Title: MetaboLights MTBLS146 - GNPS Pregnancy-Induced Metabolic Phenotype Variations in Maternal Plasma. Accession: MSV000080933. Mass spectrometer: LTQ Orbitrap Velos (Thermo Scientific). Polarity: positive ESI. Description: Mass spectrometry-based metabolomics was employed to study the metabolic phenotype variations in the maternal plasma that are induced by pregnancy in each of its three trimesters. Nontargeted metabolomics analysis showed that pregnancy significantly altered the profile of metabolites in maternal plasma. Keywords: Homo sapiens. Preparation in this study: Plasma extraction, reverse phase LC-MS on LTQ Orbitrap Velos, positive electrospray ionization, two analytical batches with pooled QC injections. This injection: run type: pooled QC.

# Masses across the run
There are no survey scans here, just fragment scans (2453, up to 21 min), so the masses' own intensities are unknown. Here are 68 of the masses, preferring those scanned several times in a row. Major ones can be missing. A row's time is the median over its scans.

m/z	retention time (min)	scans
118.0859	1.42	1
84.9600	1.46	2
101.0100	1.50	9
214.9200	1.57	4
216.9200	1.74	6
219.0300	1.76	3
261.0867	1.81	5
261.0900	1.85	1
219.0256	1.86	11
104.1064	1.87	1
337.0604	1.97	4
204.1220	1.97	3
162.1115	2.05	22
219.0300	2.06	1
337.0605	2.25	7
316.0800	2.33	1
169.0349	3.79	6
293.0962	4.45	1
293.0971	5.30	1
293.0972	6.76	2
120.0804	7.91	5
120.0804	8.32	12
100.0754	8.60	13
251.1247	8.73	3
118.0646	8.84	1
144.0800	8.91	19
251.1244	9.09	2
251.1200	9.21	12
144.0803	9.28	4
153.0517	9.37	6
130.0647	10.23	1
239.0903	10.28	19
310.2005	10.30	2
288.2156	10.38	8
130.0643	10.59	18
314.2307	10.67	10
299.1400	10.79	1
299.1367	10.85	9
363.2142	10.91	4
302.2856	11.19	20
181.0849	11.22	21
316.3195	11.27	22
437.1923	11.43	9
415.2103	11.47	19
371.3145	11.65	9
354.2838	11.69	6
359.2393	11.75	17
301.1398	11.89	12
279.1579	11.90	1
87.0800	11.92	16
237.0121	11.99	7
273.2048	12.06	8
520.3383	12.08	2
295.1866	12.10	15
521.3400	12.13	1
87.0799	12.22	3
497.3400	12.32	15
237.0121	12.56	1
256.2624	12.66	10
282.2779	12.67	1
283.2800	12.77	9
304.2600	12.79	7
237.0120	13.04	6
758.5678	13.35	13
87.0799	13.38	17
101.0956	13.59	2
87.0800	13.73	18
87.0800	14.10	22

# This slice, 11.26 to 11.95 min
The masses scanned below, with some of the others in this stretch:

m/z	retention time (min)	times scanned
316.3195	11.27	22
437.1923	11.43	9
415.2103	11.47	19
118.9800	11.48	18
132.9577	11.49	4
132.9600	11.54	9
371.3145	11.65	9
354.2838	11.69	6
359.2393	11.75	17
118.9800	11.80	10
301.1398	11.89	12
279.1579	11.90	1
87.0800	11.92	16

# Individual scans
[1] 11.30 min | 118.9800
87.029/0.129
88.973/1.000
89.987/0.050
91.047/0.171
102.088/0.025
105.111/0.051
Likely inorganic or metal-containing ion. This scan alone may not settle the call.

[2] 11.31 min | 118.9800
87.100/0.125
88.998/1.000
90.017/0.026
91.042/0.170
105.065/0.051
Likely inorganic or metal-containing ion. This scan alone may not settle the call.

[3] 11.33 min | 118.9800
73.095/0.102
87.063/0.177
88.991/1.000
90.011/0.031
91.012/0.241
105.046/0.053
Likely inorganic or metal-containing ion. This scan alone may not settle the call.

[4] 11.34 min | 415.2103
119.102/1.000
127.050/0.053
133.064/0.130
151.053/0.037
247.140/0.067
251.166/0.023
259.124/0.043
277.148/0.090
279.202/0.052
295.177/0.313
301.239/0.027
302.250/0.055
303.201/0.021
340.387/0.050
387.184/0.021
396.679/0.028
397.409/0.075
Best ion formula, uncertain: C24H31O6+. This scan alone may not settle the call. Much of the strong signal is not assigned to this ion.

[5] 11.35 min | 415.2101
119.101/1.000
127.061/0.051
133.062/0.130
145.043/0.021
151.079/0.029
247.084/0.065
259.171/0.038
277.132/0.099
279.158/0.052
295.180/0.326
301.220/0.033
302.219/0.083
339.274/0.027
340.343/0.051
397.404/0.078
Best ion formula, uncertain: C24H31O6+. This scan alone may not settle the call. Much of the strong signal is not assigned to this ion.

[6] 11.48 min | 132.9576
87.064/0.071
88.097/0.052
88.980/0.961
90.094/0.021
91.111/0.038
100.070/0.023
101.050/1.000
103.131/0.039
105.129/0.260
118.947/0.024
Likely inorganic or metal-containing ion. This scan alone may not settle the call.

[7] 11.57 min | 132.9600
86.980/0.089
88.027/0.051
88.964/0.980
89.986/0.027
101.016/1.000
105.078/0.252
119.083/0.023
Likely inorganic or metal-containing ion. This scan alone may not settle the call.

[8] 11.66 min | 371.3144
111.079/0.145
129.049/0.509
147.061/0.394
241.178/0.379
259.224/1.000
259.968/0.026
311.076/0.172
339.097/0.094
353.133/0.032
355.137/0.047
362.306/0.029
Best ion formula, uncertain: C22H43O4+. This scan alone may not settle the call. Much of the strong signal is not assigned to this ion.

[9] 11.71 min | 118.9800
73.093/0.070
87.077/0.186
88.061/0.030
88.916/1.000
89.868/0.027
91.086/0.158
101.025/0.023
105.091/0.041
Likely inorganic or metal-containing ion. This scan alone may not settle the call.

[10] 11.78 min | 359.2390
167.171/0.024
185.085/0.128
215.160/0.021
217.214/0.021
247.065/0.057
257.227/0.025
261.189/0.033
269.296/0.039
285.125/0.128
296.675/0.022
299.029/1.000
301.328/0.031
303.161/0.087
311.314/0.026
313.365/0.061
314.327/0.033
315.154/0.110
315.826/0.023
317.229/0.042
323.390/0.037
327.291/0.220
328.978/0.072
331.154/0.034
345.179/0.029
Likely siloxane background ion. This scan alone may not settle the call.

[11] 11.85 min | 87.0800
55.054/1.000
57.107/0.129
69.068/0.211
Likely formula C5H10O ([M+H]+, ion C5H11O+). This scan alone may not settle the call.
Chance of each structure for C5H10O [M+H]+: Pentanal, CCCCC=O 0.06; 2-Pentanone, CCCC(C)=O 0.05; Isovaleraldehyde, CC(C)CC=O 0.04; not listed 0.85
Fragment ions: 55.054 C4H7+ (loss of CH4O)

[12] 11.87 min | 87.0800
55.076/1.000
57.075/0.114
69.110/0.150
Composition C5H11O+; not identified further. This scan alone may not settle the call. Much of the strong signal is not assigned to this ion.

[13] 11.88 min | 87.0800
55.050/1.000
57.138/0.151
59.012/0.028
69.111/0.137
Composition C5H11O+; not identified further. This scan alone may not settle the call. Much of the strong signal is not assigned to this ion.

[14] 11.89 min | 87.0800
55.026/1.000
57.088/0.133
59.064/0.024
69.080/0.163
Best ion formula, uncertain: C5H11O+. Much of the strong signal is not assigned to this ion.

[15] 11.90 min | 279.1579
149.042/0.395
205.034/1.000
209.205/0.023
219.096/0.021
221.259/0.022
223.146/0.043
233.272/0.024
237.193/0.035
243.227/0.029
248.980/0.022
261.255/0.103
Best ion formula, uncertain: C16H23O4+. This scan alone may not settle the call. Much of the strong signal is not assigned to this ion.

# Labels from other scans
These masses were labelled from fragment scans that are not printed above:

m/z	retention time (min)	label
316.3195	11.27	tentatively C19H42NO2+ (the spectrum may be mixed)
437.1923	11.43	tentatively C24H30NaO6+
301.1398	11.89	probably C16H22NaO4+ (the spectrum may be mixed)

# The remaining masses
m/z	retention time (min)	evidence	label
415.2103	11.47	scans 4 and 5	tentatively C24H31O6+ (the spectrum may be mixed)
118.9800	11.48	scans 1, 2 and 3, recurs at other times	probably an inorganic or metal-containing ion (perhaps background, or a peak's tail)
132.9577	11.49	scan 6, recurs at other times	probably an inorganic or metal-containing ion (perhaps background, or a peak's tail)
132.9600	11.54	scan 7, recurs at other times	probably an inorganic or metal-containing ion (perhaps background, or a peak's tail)
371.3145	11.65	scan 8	tentatively C22H43O4+ (the spectrum may be mixed)
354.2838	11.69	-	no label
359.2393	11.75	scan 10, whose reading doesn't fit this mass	no label
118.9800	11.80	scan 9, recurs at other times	probably an inorganic or metal-containing ion (perhaps background, or a peak's tail)
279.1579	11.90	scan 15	tentatively C16H23O4+ (the spectrum may be mixed)
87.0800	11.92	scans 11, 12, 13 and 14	probably C5H10O [M+H]+